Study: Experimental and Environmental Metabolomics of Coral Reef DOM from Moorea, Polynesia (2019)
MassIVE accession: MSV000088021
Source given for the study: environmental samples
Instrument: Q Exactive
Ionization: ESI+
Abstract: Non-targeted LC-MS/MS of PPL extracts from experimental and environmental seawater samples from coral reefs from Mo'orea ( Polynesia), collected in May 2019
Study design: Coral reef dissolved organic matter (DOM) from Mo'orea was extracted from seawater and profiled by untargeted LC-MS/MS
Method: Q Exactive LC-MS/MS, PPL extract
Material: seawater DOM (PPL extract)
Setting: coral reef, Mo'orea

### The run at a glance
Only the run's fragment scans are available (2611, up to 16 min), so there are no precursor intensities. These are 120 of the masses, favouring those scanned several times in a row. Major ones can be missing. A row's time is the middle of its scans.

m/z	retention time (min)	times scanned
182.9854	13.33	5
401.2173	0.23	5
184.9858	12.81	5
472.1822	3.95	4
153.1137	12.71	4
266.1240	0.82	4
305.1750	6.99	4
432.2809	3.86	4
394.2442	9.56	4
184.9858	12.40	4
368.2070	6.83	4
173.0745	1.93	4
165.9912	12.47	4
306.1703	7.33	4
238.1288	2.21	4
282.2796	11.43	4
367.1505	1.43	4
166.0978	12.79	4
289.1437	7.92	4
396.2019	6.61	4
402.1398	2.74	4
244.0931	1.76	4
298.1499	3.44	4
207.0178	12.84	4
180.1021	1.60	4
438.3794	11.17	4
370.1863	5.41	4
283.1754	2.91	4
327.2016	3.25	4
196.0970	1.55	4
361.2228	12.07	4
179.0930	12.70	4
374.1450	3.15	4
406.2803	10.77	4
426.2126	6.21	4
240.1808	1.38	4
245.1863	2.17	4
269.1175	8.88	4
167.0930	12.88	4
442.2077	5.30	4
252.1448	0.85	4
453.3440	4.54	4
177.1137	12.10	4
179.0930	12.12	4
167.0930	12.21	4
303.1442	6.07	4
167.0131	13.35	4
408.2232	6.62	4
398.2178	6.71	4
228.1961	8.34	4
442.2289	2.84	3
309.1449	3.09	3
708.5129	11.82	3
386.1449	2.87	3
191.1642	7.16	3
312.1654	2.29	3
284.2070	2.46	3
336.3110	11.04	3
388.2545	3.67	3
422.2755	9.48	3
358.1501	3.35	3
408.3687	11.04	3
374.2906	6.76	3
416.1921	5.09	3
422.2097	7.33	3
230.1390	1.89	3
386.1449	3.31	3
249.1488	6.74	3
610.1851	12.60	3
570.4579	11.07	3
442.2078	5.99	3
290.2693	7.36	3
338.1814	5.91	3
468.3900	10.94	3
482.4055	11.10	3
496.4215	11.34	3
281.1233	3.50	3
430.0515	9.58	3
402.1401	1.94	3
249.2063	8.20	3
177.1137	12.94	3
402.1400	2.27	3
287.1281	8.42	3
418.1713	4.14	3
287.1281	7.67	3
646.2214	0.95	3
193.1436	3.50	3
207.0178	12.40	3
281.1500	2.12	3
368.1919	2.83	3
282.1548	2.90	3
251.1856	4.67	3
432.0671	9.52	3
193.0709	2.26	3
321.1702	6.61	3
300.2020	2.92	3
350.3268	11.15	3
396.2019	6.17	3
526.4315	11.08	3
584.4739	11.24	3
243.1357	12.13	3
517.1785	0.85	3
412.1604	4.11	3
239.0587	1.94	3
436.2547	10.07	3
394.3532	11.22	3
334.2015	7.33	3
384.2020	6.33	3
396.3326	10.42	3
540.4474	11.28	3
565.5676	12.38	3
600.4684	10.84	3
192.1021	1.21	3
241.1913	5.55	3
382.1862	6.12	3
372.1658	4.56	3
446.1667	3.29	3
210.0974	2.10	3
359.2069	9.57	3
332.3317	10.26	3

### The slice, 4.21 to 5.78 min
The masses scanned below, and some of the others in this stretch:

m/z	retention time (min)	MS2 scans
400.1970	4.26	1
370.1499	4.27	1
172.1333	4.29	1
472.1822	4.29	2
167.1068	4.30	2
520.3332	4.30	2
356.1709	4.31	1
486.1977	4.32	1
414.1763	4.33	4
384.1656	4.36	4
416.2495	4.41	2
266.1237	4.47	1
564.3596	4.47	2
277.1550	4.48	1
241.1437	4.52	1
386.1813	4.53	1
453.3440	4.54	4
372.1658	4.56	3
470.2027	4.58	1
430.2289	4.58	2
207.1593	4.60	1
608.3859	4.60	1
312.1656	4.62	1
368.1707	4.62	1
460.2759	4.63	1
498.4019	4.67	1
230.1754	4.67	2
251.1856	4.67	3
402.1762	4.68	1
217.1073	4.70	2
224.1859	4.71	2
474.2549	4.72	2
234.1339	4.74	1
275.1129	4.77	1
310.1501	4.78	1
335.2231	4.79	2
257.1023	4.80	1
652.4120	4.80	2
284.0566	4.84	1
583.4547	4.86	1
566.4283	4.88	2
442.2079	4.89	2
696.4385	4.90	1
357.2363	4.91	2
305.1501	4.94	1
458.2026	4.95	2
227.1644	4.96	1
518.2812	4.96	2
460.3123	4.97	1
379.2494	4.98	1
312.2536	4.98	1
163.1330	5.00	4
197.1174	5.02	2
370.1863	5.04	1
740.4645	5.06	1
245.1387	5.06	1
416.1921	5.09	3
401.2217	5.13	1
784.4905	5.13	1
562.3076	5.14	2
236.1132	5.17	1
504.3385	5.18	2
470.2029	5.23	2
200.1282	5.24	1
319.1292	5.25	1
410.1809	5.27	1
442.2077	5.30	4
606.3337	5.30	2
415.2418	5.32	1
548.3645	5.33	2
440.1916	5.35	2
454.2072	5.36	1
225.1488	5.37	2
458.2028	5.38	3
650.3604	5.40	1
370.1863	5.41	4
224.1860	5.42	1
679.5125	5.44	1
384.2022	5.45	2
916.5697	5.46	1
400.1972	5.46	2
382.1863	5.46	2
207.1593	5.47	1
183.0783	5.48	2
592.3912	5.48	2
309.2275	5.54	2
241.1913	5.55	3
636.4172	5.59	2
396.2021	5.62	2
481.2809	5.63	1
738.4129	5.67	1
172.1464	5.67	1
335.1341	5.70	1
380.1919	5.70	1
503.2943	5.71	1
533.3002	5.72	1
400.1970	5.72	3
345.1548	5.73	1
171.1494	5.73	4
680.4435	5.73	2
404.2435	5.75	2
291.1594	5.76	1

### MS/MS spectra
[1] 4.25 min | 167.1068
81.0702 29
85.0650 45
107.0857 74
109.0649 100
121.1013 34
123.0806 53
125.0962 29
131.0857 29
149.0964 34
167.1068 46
C10H15O2+; most likely C10H14O2 as [M+H]+. No structure assigned.
Assigned peaks:
  81.0702 C6H9+ (C4H6O2 lost)
  85.0650 C5H9O+ (C5H6O lost)
  107.0857 C8H11+ (C2H4O2 lost)
  109.0649 C7H9O+ (C3H6O lost)
  121.1013 C9H13+ (CH2O2 lost)
  123.0806 C8H11O+ (C2H4O lost)
  125.0962 C8H13O+ (C2H2O lost)
  131.0857 C10H11+ (2 H2O lost)
  149.0964 C10H13O+ (H2O lost)
  167.1068 C10H15O2+ (precursor)

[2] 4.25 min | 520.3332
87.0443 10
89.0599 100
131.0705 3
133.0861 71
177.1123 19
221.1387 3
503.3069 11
Neutral formula C22H46O12 ([M+NH4]+); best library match undecaethylene glycol, SMILES OCCOCCOCCOCCOCCOCCOCCOCCOCCOCCOCCO. Compound class: Organic oxygen compounds > Organooxygen compounds.
Assigned peaks:
  87.0443 C4H7O2+
  89.0599 C4H9O2+ from *CCOCCO
  131.0705 C6H11O3+
  133.0861 C6H13O3+ from *CCOCCOCCO
  177.1123 C8H17O4+ from *CCOCCOCCOCCO
  221.1387 C10H21O5+ from *CCOCCOCCOCCOCCO
  503.3069 C22H47O12+ (NH3 lost)

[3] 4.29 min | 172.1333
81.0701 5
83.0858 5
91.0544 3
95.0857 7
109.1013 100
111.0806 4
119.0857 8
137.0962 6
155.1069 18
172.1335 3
C9H18NO2+; most likely C9H14O2 as [M+NH4]+. No structure assigned.
Assigned peaks:
  81.0701 C6H9+ (C3H9NO2 lost)
  83.0858 C6H11+ (C3H7NO2 lost)
  95.0857 C7H11+ (C2H7NO2 lost)
  109.1013 C8H13+ (CH5NO2 lost)
  111.0806 C7H11O+ (C2H7NO lost)
  119.0857 C9H11+ (2 H2O + NH3 lost)
  137.0962 C9H13O+ (H2O + NH3 lost)
  155.1069 C9H15O2+ (NH3 lost)
  172.1335 C9H18NO2+ (precursor)

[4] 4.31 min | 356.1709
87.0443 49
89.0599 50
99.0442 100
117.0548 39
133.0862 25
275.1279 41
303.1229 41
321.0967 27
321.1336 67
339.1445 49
Ion formula C17H26NO7+; adduct and structure open.
Assigned peaks:
  87.0443 C4H7O2+
  89.0599 C4H9O2+
  99.0442 C5H7O2+
  117.0548 C5H9O3+
  133.0862 C6H13O3+
  275.1279 C16H19O4+
  303.1229 C17H19O5+ (2 H2O + NH3 lost)
  321.1336 C17H21O6+ (H2O + NH3 lost)
  339.1445 C17H23O7+ (NH3 lost)

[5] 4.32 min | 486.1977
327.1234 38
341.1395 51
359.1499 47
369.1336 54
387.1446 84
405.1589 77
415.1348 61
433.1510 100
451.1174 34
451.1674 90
Ion formula C22H32NO11+; adduct and structure open.
Assigned peaks:
  327.1234 C19H19O5+
  341.1395 C20H21O5+
  359.1499 C20H23O6+
  369.1336 C21H21O6+
  387.1446 C21H23O7+
  433.1510 C22H25O9+ (2 H2O + NH3 lost)

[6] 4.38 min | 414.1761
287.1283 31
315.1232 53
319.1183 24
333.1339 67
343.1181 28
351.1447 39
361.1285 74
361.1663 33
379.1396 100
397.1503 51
C19H28NO9+; most likely C19H24O9 as [M+NH4]+. No structure assigned.
Assigned peaks:
  287.1283 C17H19O4+
  315.1232 C18H19O5+
  319.1183 C17H19O6+
  333.1339 C18H21O6+
  343.1181 C19H19O6+
  351.1447 C18H23O7+ (CH5NO2 lost)
  361.1285 C19H21O7+ (2 H2O + NH3 lost)
  379.1396 C19H23O8+ (H2O + NH3 lost)
  397.1503 C19H25O9+ (NH3 lost)

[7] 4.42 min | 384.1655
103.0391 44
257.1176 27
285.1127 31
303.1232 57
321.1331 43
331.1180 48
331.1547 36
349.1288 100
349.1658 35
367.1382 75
Ion formula C18H26NO8+; adduct and structure open.
Assigned peaks:
  103.0391 C4H7O3+
  257.1176 C16H17O3+
  285.1127 C17H17O4+
  303.1232 C17H19O5+
  321.1331 C17H21O6+ (CH5NO2 lost)
  331.1180 C18H19O6+ (2 H2O + NH3 lost)
  349.1288 C18H21O7+ (H2O + NH3 lost)
  367.1382 C18H23O8+ (NH3 lost)

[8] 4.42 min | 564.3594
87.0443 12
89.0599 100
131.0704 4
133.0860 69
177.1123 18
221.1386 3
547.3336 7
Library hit: dodecaethylene glycol; C24H50O13; [M+NH4]+; OCCOCCOCCOCCOCCOCCOCCOCCOCCOCCOCCOCCO. Class: Organooxygen compounds.
Assigned peaks:
  87.0443 C4H7O2+
  89.0599 C4H9O2+ from *CCOCCO
  131.0704 C6H11O3+
  133.0860 C6H13O3+ from *CCOCCOCCO
  177.1123 C8H17O4+ from *CCOCCOCCOCCO
  221.1386 C10H21O5+ from *CCOCCOCCOCCOCCO
  547.3336 C24H51O13+ (NH3 lost)

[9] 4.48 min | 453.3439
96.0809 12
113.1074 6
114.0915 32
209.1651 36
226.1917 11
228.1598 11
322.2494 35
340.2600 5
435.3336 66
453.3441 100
Ion formula C24H45N4O4+; adduct and structure open. Class: Lactams.
Assigned peaks:
  96.0809 C6H10N+
  113.1074 C6H13N2+
  114.0915 C6H12NO+
  209.1651 C12H21N2O+
  226.1917 C12H24N3O+
  228.1598 C12H22NO3+
  322.2494 C18H32N3O2+
  340.2600 C18H34N3O3+
  435.3336 C24H43N4O3+ (H2O lost)
  453.3441 C24H45N4O4+ (precursor)

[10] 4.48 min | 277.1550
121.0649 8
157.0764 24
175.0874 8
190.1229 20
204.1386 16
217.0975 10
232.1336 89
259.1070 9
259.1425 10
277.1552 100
C15H21N2O3+; most likely C15H20N2O3 as [M+H]+. No structure assigned.
Assigned peaks:
  121.0649 C8H9O+
  157.0764 C10H9N2+
  175.0874 C10H11N2O+
  190.1229 C12H16NO+ (C3H5NO2 lost)
  204.1386 C13H18NO+ (C2H3NO2 lost)
  217.0975 C12H13N2O2+ (C3H8O lost)
  232.1336 C14H18NO2+ (CH3NO lost)
  277.1552 C15H21N2O3+ (precursor)

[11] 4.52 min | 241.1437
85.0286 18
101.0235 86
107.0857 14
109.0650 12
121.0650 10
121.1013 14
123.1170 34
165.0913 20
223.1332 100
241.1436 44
C13H21O4+; most likely C13H20O4 as [M+H]+. No structure assigned.
Assigned peaks:
  85.0286 C4H5O2+
  101.0235 C4H5O3+
  107.0857 C8H11+
  109.0650 C7H9O+
  121.0650 C8H9O+
  121.1013 C9H13+
  123.1170 C9H15+
  165.0913 C10H13O2+ (C3H8O2 lost)
  223.1332 C13H19O3+ (H2O lost)
  241.1436 C13H21O4+ (precursor)

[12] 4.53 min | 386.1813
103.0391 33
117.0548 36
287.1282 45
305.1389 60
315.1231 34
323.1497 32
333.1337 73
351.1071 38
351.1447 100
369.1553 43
C18H28NO8+; most likely C18H24O8 as [M+NH4]+. No structure assigned.
Assigned peaks:
  103.0391 C4H7O3+
  117.0548 C5H9O3+
  287.1282 C17H19O4+
  305.1389 C17H21O5+
  315.1231 C18H19O5+
  323.1497 C17H23O6+ (CH5NO2 lost)
  333.1337 C18H21O6+ (2 H2O + NH3 lost)
  351.1447 C18H23O7+ (H2O + NH3 lost)
  369.1553 C18H25O8+ (NH3 lost)

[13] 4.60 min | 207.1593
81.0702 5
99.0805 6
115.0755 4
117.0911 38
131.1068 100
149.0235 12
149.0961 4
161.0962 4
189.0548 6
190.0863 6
C10H23O4+; most likely C10H22O4 as [M+H]+. No structure assigned. Class: Organooxygen compounds.
Assigned peaks:
  81.0702 C6H9+
  99.0805 C6H11O+
  117.0911 C6H13O2+ (C4H10O2 lost)
  131.1068 C7H15O2+ (C3H8O2 lost)

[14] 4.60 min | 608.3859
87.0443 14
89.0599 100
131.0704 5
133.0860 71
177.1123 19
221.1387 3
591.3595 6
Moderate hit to HO-PEG13-OH, OCCOCCOCCOCCOCCOCCOCCOCCOCCOCCOCCOCCOCCO; C26H54O14 as [M+NH4]+. The formula is firmer than the structure.
Assigned peaks:
  87.0443 C4H7O2+
  89.0599 C4H9O2+
  133.0860 C6H13O3+
  177.1123 C8H17O4+
  221.1387 C10H21O5+

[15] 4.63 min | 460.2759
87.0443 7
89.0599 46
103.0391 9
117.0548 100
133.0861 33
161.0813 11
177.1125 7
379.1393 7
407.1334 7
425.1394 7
C19H42NO11+; most likely C19H38O11 as [M+NH4]+. No structure assigned. Class: Carboxylic acids and derivatives.
Ranked candidates for C19H38O11 [M+NH4]+:
  COC(=O)COCCOCCOCCOCCOCCOCCOCCOCCO 0.23
  O=C(O)CCOCCOCCOCCOCCOCCOCCOCCOCCO 0.07
  none of these 0.70
Assigned peaks:
  87.0443 C4H7O2+
  89.0599 C4H9O2+
  103.0391 C4H7O3+
  117.0548 C5H9O3+
  133.0861 C6H13O3+
  161.0813 C7H13O4+
  177.1125 C8H17O4+

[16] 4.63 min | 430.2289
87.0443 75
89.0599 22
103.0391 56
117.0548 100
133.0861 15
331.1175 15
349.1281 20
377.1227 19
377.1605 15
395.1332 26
C17H36NO11+; most likely C17H32O11 as [M+NH4]+. No structure assigned. Class: Carboxylic acids and derivatives.
Ranked candidates for C17H32O11 [M+NH4]+:
  COC(=O)COCCOCCOCCOCCOCCOCCOCC(=O)O 0.44
  none of these 0.56
Assigned peaks:
  87.0443 C4H7O2+
  89.0599 C4H9O2+
  103.0391 C4H7O3+
  117.0548 C5H9O3+
  133.0861 C6H13O3+

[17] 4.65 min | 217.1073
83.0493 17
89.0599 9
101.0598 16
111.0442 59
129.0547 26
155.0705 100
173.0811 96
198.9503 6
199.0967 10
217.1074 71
Ion formula C10H17O5+; adduct and structure open.
Assigned peaks:
  83.0493 C5H7O+
  89.0599 C4H9O2+
  101.0598 C5H9O2+
  111.0442 C6H7O2+
  129.0547 C6H9O3+ (C4H8O2 lost)
  155.0705 C8H11O3+ (C2H6O2 lost)
  173.0811 C8H13O4+ (C2H4O lost)
  199.0967 C10H15O4+ (H2O lost)
  217.1074 C10H17O5+ (precursor)

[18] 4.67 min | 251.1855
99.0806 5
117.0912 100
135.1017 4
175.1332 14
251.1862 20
C12H27O5+; most likely C12H26O5 as [M+H]+. No structure assigned. Class: Organooxygen compounds.
Ranked candidates for C12H26O5 [M+H]+:
  CC(O)COCC(C)OC(C)COCC(C)O 0.29
  Tetrapropylene glycol, CC(O)COC(C)COC(C)COC(C)CO 0.18
  CC(O)COC(C)COCC(C)OCC(C)O 0.17
  1-[2-[2-(2-hydroxypropoxy)propoxy]propoxy]propan-2-ol, CC(O)COCC(C)OCC(C)OCC(C)O 0.09
  3-[3-[3-(3-hydroxypropoxy)propoxy]propoxy]propan-1-ol, OCCCOCCCOCCCOCCCO 0.09
  none of these 0.18
Assigned peaks:
  99.0806 C6H11O+
  117.0912 C6H13O2+
  175.1332 C9H19O3+ (C3H8O2 lost)
  251.1862 C12H27O5+ (precursor)

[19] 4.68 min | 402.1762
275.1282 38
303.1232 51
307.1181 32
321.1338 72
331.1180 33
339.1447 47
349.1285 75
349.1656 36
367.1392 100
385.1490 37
C18H28NO9+; most likely C18H24O9 as [M+NH4]+. No structure assigned.
Assigned peaks:
  275.1282 C16H19O4+
  303.1232 C17H19O5+
  307.1181 C16H19O6+
  321.1338 C17H21O6+
  331.1180 C18H19O6+
  339.1447 C17H23O7+ (CH5NO2 lost)
  349.1285 C18H21O7+ (2 H2O + NH3 lost)
  367.1392 C18H23O8+ (H2O + NH3 lost)
  385.1490 C18H25O9+ (NH3 lost)

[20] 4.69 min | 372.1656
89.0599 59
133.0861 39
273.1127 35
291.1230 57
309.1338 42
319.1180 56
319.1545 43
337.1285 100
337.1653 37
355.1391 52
C17H26NO8+; most likely C17H22O8 as [M+NH4]+. No structure assigned.
Assigned peaks:
  89.0599 C4H9O2+
  133.0861 C6H13O3+
  273.1127 C16H17O4+
  291.1230 C16H19O5+
  309.1338 C16H21O6+ (CH5NO2 lost)
  319.1180 C17H19O6+ (2 H2O + NH3 lost)
  337.1285 C17H21O7+ (H2O + NH3 lost)
  355.1391 C17H23O8+ (NH3 lost)

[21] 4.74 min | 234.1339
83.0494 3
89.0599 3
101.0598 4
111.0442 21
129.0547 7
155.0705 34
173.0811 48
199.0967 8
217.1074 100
Ion formula C10H20NO5+; adduct and structure open.
Assigned peaks:
  111.0442 C6H7O2+
  129.0547 C6H9O3+
  155.0705 C8H11O3+
  173.0811 C8H13O4+ (C2H7NO lost)
  199.0967 C10H15O4+ (H2O + NH3 lost)
  217.1074 C10H17O5+ (NH3 lost)

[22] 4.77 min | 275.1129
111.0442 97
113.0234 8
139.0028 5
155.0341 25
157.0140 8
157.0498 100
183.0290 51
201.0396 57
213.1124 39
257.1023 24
Ion formula C12H19O7+; adduct and structure open.
Assigned peaks:
  111.0442 C6H7O2+
  113.0234 C5H5O3+
  155.0341 C7H7O4+
  157.0140 C6H5O5+
  157.0498 C7H9O4+
  201.0396 C8H9O6+ (C4H10O lost)
  213.1124 C11H17O4+ (CH2O3 lost)
  257.1023 C12H17O6+ (H2O lost)

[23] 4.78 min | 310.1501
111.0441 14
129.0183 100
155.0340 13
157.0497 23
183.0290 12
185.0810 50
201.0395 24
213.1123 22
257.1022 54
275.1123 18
C12H24NO8+; most likely C12H20O8 as [M+NH4]+. No structure assigned. Class: Carboxylic acids and derivatives.
Assigned peaks:
  111.0441 C6H7O2+
  129.0183 C5H5O4+
  155.0340 C7H7O4+
  157.0497 C7H9O4+
  185.0810 C9H13O4+
  213.1123 C11H17O4+
  257.1022 C12H17O6+ (2 H2O + NH3 lost)
  275.1123 C12H19O7+ (H2O + NH3 lost)

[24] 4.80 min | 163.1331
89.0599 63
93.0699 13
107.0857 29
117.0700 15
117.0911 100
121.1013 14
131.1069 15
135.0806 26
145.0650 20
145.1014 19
C8H19O3+; most likely C8H18O3 as [M+H]+. No structure assigned.
Ranked candidates for C8H18O3 [M+H]+:
  Diethylene glycol diethyl ether, CCOCCOCCOCC 0.31
  2,2-diethoxy-1-methoxypropane, CCOC(C)(COC)OCC 0.12
  1,1,2-triethoxyethane, CCOCC(OCC)OCC 0.05
  1,1-diethoxy-3-methoxypropane, CCOC(CCOC)OCC 0.03
  1,1-diethoxy-2-methoxypropane, CCOC(OCC)C(C)OC 0.03
  none of these 0.46
Assigned peaks:
  89.0599 C4H9O2+ (C4H10O lost)
  93.0699 C7H9+
  117.0911 C6H13O2+ (C2H6O lost)
  131.1069 C7H15O2+ (CH4O lost)

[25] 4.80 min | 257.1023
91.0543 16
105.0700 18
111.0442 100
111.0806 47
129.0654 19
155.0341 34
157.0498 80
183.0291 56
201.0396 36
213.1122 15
Ion formula C12H17O6+; adduct and structure open.
Assigned peaks:
  91.0543 C7H7+
  105.0700 C8H9+
  111.0442 C6H7O2+
  111.0806 C7H11O+
  155.0341 C7H7O4+
  157.0498 C7H9O4+
  183.0291 C8H7O5+ (C4H10O lost)
  201.0396 C8H9O6+ (C4H8 lost)
  213.1122 C11H17O4+ (CO2 lost)

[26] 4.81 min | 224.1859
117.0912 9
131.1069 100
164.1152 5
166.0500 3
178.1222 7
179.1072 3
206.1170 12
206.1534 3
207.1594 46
C10H26NO4+; most likely C10H22O4 as [M+NH4]+. No structure assigned. Class: Organooxygen compounds.
Ranked candidates for C10H22O4 [M+NH4]+:
  COCC(C)OCC(C)OCC(C)O 0.20
  1-[1-(2-methoxypropoxy)propan-2-yloxy]propan-2-ol, COC(C)COCC(C)OCC(C)O 0.05
  3-[3-(3-methoxypropoxy)propoxy]propan-1-ol, COCCCOCCCOCCCO 0.04
  1-[2-(2-methoxypropoxy)propoxy]propan-2-ol, COC(C)COC(C)COCC(C)O 0.04
  none of these 0.67
Assigned peaks:
  117.0912 C6H13O2+
  131.1069 C7H15O2+
  207.1594 C10H23O4+ (NH3 lost)

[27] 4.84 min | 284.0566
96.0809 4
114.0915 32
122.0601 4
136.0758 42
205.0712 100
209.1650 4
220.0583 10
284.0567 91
C10H13F3NO3S+; most likely C10H12F3NO3S as [M+H]+. No structure assigned. Class: Pyridines and derivatives.
Ranked candidates for C10H12F3NO3S [M+H]+:
  Cc1c(OCC(F)(F)F)ccnc1CS(C)(=O)=O 0.18
  none of these 0.82
Assigned peaks:
  114.0915 C6H12NO+
  136.0758 C8H10NO+
  205.0712 C9H10F3NO+•
  220.0583 C9H9F3NO2+ (CH4OS lost)
  284.0567 C10H13F3NO3S+ (precursor)

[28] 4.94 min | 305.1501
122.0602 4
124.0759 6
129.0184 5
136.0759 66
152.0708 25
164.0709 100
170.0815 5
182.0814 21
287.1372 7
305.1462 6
Ion formula C16H21N2O4+; adduct and structure open. Class: Pyridines and derivatives.
Assigned peaks:
  124.0759 C7H10NO+
  129.0184 C5H5O4+
  136.0759 C8H10NO+
  152.0708 C8H10NO2+
  164.0709 C9H10NO2+
  170.0815 C8H12NO3+
  182.0814 C9H12NO3+

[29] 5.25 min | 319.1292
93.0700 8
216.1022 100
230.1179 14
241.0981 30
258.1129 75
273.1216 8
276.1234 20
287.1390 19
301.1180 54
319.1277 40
Ion formula C16H19N2O5+; adduct and structure open.
Assigned peaks:
  93.0700 C7H9+
  216.1022 C13H14NO2+
  230.1179 C14H16NO2+ (C2H3NO3 lost)
  241.0981 C14H13N2O2+ (C2H6O3 lost)
  258.1129 C15H16NO3+ (CH3NO2 lost)
  276.1234 C15H18NO4+ (HNCO lost)
  301.1180 C16H17N2O4+ (H2O lost)
  319.1277 C16H19N2O5+ (precursor)

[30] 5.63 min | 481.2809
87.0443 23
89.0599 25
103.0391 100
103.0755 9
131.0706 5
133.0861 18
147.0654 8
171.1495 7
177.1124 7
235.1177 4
Fragments with one fitting formula: 171.1495 C9H19N2O+, 147.0654 C6H11O4+, 133.0861 C6H13O3+, 131.0706 C6H11O3+, 103.0755 C5H11O2+, 103.0391 C4H7O3+, 89.0599 C4H9O2+, 87.0443 C4H7O2+. Possible markers: 133.0861 (polyethylene glycol unit), 89.0599 (polyethylene glycol unit). Ranked ion formulas (unconfirmed): C26H41O8+, score 0.50. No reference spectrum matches.

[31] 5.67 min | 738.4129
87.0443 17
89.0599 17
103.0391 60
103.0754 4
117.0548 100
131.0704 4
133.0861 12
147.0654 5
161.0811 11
[M+NH4]+ of C31H60O18; best candidate, uncertain: COC(=O)COCCOCCOCCOCCOCCOCCOCCOCCOCCOCCOCCOCCOCCOCC(=O)O. Class: Carboxylic acids and derivatives.
Ranked candidates for C31H60O18 [M+NH4]+:
  COC(=O)COCCOCCOCCOCCOCCOCCOCCOCCOCCOCCOCCOCCOCCOCC(=O)O 0.54
  none of these 0.46
Assigned peaks:
  87.0443 C4H7O2+
  89.0599 C4H9O2+
  103.0391 C4H7O3+
  117.0548 C5H9O3+
  131.0704 C6H11O3+
  133.0861 C6H13O3+
  147.0654 C6H11O4+
  161.0811 C7H13O4+

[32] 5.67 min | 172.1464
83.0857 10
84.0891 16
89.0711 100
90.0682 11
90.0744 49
Fragments with one fitting formula: 89.0711 C3H9N2O+, 83.0857 C6H11+. No formula scored well. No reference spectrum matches.

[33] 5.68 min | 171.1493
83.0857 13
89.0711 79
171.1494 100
C9H19N2O+; most likely C9H18N2O as [M+H]+. No structure assigned.
Ranked candidates for C9H18N2O [M+H]+:
  2-amino-N-cyclohexylpropanamide, CC(N)C(=O)NC1CCCCC1 0.08
  2-(methylamino)-N-(1-methylcyclopentyl)acetamide, CNCC(=O)NC1(C)CCCC1 0.04
  1-Cyclohexyl-3-ethylurea, CCNC(=O)NC1CCCCC1 0.04
  none of these 0.84
Assigned peaks:
  83.0857 C6H11+ (C3H8N2O lost)
  89.0711 C3H9N2O+ (C6H10 lost)
  171.1494 C9H19N2O+ (precursor)

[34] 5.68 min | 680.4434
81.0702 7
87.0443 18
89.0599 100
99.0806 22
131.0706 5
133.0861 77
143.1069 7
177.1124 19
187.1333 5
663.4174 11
[M+NH4]+ of C30H62O15; a weak lead is OCCOCCOCCOCCOCCOCCOCCCCOCCOCCOCCOCCOCCOCCOCCO or something close to it. Class: Organooxygen compounds.
Assigned peaks:
  81.0702 C6H9+
  87.0443 C4H7O2+
  89.0599 C4H9O2+
  99.0806 C6H11O+
  131.0706 C6H11O3+
  133.0861 C6H13O3+
  143.1069 C8H15O2+
  177.1124 C8H17O4+
  187.1333 C10H19O3+
  663.4174 C30H63O15+ (NH3 lost)

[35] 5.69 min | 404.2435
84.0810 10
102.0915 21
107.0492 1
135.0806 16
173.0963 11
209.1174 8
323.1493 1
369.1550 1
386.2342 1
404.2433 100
C23H34NO5+; most likely C23H33NO5 as [M+H]+. No structure assigned. Class: Benzene and substituted derivatives.
Ranked candidates for C23H33NO5 [M+H]+:
  CN(C)CC(O)COc1ccc(C(C)(C)c2ccc(OCC(O)CO)cc2)cc1 (in silico) 0.10
  CCNCC(O)COc1ccc(C(C)(C)c2ccc(OCC(O)CO)cc2)cc1 (in silico) 0.09
  none of these 0.81
Assigned peaks:
  84.0810 C5H10N+
  102.0915 C5H12NO+
  107.0492 C7H7O+
  135.0806 C9H11O+
  173.0963 C12H13O+
  209.1174 C12H17O3+
  404.2433 C23H34NO5+ (precursor)

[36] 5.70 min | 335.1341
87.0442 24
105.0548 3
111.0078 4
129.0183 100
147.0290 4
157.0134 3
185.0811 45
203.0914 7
Ion formula C14H23O9+; adduct and structure open. Class: Carboxylic acids and derivatives.
Assigned peaks:
  87.0442 C4H7O2+
  129.0183 C5H5O4+
  147.0290 C5H7O5+
  185.0811 C9H13O4+
  203.0914 C9H15O5+

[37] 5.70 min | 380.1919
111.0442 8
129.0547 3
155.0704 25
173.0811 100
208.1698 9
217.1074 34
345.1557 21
[M+NH4]+ of C16H26O9, probably O=C(O)CCCCC(=O)OCCOCCOC(=O)CCCCC(=O)O. Class: Carboxylic acids and derivatives.
Ranked candidates for C16H26O9 [M+NH4]+:
  O=C(O)CCCCC(=O)OCCOCCOC(=O)CCCCC(=O)O 0.79
  none of these 0.21
Assigned peaks:
  111.0442 C6H7O2+
  155.0704 C8H11O3+
  173.0811 C8H13O4+ from *CCOC(=O)CCCCC(=O)O
  208.1698 C13H22NO+
  217.1074 C10H17O5+ from *CCOCCOC(=O)CCCCC(=O)O
  345.1557 C16H25O8+ (H2O + NH3 lost)

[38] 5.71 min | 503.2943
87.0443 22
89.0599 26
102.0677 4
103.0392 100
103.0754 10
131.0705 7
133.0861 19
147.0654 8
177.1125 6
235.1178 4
Fragments with one fitting formula: 147.0654 C6H11O4+, 133.0861 C6H13O3+, 131.0705 C6H11O3+, 103.0754 C5H11O2+, 103.0392 C4H7O3+, 89.0599 C4H9O2+, 87.0443 C4H7O2+. Possible markers: 133.0861 (polyethylene glycol unit), 89.0599 (polyethylene glycol unit). No formula scored well. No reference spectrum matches.

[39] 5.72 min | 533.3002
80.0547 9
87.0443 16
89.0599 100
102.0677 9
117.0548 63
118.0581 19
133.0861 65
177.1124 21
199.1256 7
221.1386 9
Fragments with one fitting formula: 133.0861 C6H13O3+, 117.0548 C5H9O3+, 89.0599 C4H9O2+, 87.0443 C4H7O2+. Possible markers: 133.0861 (polyethylene glycol unit), 89.0599 (polyethylene glycol unit). No formula scored well. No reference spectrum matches.

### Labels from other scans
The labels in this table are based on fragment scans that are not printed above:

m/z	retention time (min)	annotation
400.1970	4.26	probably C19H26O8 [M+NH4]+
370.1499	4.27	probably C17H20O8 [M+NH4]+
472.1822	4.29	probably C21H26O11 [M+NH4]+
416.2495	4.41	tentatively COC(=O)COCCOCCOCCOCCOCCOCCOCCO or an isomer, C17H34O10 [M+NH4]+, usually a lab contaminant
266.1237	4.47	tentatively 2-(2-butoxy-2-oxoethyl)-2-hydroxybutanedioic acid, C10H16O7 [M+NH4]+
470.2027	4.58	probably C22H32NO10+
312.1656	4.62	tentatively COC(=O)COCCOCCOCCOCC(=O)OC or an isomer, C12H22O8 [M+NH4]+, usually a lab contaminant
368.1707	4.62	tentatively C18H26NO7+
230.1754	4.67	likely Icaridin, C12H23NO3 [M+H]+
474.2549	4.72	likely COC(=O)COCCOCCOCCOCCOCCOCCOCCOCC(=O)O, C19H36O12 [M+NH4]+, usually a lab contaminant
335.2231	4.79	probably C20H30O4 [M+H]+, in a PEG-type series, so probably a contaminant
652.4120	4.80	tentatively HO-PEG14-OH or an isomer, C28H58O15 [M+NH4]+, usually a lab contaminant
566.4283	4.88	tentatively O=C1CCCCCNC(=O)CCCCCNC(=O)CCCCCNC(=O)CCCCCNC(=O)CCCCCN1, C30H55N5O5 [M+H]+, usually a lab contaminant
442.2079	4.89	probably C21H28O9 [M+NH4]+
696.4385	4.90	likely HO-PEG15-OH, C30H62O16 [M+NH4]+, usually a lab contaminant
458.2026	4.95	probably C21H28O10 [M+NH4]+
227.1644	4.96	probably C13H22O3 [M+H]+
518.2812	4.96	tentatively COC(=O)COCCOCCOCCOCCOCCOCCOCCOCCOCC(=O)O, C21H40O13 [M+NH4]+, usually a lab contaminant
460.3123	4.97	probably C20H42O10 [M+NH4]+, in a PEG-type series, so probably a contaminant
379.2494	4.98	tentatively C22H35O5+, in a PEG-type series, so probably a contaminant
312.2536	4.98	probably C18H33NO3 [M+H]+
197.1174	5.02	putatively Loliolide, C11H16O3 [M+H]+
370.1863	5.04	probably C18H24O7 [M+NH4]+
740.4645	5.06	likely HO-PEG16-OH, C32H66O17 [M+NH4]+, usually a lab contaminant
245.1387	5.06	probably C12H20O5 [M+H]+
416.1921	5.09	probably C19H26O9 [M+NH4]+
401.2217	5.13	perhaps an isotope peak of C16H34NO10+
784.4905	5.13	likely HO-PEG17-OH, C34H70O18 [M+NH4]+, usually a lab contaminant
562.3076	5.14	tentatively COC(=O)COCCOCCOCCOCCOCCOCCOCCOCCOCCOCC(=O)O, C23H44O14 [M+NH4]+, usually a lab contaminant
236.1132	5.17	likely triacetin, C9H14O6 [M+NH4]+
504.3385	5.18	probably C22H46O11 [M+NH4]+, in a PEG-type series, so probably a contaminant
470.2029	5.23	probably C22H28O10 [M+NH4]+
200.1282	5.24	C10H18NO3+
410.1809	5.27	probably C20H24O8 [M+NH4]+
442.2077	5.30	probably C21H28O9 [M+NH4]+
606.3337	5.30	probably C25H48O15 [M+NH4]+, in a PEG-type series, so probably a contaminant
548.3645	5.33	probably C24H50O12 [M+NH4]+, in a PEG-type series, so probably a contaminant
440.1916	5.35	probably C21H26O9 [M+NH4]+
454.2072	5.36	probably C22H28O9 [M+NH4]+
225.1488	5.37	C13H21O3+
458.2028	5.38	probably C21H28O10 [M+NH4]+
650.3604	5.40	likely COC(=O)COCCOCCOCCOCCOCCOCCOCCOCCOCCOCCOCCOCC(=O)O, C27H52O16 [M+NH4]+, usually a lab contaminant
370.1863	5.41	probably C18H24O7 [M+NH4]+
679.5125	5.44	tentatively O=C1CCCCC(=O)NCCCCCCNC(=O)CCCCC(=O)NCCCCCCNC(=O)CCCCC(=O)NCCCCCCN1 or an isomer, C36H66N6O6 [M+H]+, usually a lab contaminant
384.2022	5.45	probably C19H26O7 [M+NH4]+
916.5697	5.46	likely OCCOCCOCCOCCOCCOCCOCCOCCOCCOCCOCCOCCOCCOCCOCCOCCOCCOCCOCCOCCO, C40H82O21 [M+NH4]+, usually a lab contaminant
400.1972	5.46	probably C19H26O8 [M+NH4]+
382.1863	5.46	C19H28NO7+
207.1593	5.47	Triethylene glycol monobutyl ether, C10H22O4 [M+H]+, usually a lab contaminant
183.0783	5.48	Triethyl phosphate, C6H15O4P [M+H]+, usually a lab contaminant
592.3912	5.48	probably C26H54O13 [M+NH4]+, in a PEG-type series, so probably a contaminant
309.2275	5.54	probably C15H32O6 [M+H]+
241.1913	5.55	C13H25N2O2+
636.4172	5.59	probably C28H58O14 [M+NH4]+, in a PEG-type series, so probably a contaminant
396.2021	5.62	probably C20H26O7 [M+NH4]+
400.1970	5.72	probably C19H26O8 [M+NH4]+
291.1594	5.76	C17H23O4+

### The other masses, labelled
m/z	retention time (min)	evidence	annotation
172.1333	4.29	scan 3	probably C9H14O2 [M+NH4]+
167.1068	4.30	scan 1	probably C10H14O2 [M+H]+
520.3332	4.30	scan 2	putatively undecaethylene glycol, C22H46O12 [M+NH4]+, usually a lab contaminant
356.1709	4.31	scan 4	C17H26NO7+
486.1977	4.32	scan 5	C22H32NO11+
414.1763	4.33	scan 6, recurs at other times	probably C19H24O9 [M+NH4]+ (perhaps background, or a peak's tail)
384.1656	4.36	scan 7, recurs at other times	C18H26NO8+ (perhaps background, or a peak's tail)
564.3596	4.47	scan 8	putatively dodecaethylene glycol, C24H50O13 [M+NH4]+, usually a lab contaminant
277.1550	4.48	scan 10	probably C15H20N2O3 [M+H]+
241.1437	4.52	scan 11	probably C13H20O4 [M+H]+
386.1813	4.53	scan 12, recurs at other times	probably C18H24O8 [M+NH4]+ (perhaps background, or a peak's tail)
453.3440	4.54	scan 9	C24H45N4O4+
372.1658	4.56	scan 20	probably C17H22O8 [M+NH4]+
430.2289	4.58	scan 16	probably C17H32O11 [M+NH4]+, in a PEG-type series, so probably a contaminant
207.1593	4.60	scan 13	probably C10H22O4 [M+H]+
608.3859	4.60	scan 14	tentatively HO-PEG13-OH or an isomer, C26H54O14 [M+NH4]+, usually a lab contaminant
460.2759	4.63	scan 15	probably C19H38O11 [M+NH4]+, in a PEG-type series, so probably a contaminant
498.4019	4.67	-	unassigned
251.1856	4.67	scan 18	probably C12H26O5 [M+H]+
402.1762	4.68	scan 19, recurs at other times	probably C18H24O9 [M+NH4]+ (perhaps background, or a peak's tail)
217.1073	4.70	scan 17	C10H17O5+
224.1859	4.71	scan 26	probably C10H22O4 [M+NH4]+
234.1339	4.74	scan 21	C10H20NO5+
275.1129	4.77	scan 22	C12H19O7+
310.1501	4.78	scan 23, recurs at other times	probably C12H20O8 [M+NH4]+ (perhaps background, or a peak's tail)
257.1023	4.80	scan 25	C12H17O6+
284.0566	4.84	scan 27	probably C10H12F3NO3S [M+H]+
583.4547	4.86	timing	probably [M+NH4]+ of the molecule that gives 566.4283 (C30H55N5O5), usually a lab contaminant
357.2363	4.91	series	probably a PEG-type polymer or detergent, one of a series 44.026 Da apart in neutral mass
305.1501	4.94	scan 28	C16H21N2O4+
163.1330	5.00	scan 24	probably C8H18O3 [M+H]+
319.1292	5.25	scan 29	C16H19N2O5+
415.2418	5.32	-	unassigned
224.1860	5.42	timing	probably [M+NH4]+ of the molecule that gives 207.1593 (Triethylene glycol monobutyl ether), usually a lab contaminant
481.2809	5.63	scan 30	unassigned
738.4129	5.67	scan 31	tentatively COC(=O)COCCOCCOCCOCCOCCOCCOCCOCCOCCOCCOCCOCCOCCOCC(=O)O, C31H60O18 [M+NH4]+, usually a lab contaminant
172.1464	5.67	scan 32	unassigned
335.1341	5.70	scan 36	C14H23O9+
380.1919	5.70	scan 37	likely O=C(O)CCCCC(=O)OCCOCCOC(=O)CCCCC(=O)O, C16H26O9 [M+NH4]+, usually a lab contaminant
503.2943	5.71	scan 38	unassigned
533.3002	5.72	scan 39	unassigned
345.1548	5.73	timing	probably [M+H-H2O]+ of the molecule that gives 380.1919 (likely O=C(O)CCCCC(=O)OCCOCCOC(=O)CCCCC(=O)O), usually a lab contaminant
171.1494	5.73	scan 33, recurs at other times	probably C9H18N2O [M+H]+ (perhaps background, or a peak's tail)
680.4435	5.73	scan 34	tentatively OCCOCCOCCOCCOCCOCCOCCCCOCCOCCOCCOCCOCCOCCOCCO or an isomer, C30H62O15 [M+NH4]+, usually a lab contaminant
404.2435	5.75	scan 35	probably C23H33NO5 [M+H]+

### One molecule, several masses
- At 4.88 min, 2 masses probably come from one molecule, tentatively O=C1CCCCCNC(=O)CCCCCNC(=O)CCCCCNC(=O)CCCCCNC(=O)CCCCCN1 (C30H55N5O5), usually a lab contaminant: 566.4283 [M+H]+ and 583.4547 [M+NH4]+.
- At 5.47 min, 2 masses probably come from one molecule, Triethylene glycol monobutyl ether (C10H22O4), usually a lab contaminant: 207.1593 [M+H]+ and 224.1860 [M+NH4]+.
- At 5.70 min, 2 masses probably come from one molecule, likely O=C(O)CCCCC(=O)OCCOCCOC(=O)CCCCC(=O)O (C16H26O9), usually a lab contaminant: 380.1919 [M+NH4]+ and 345.1548 [M+H-H2O]+.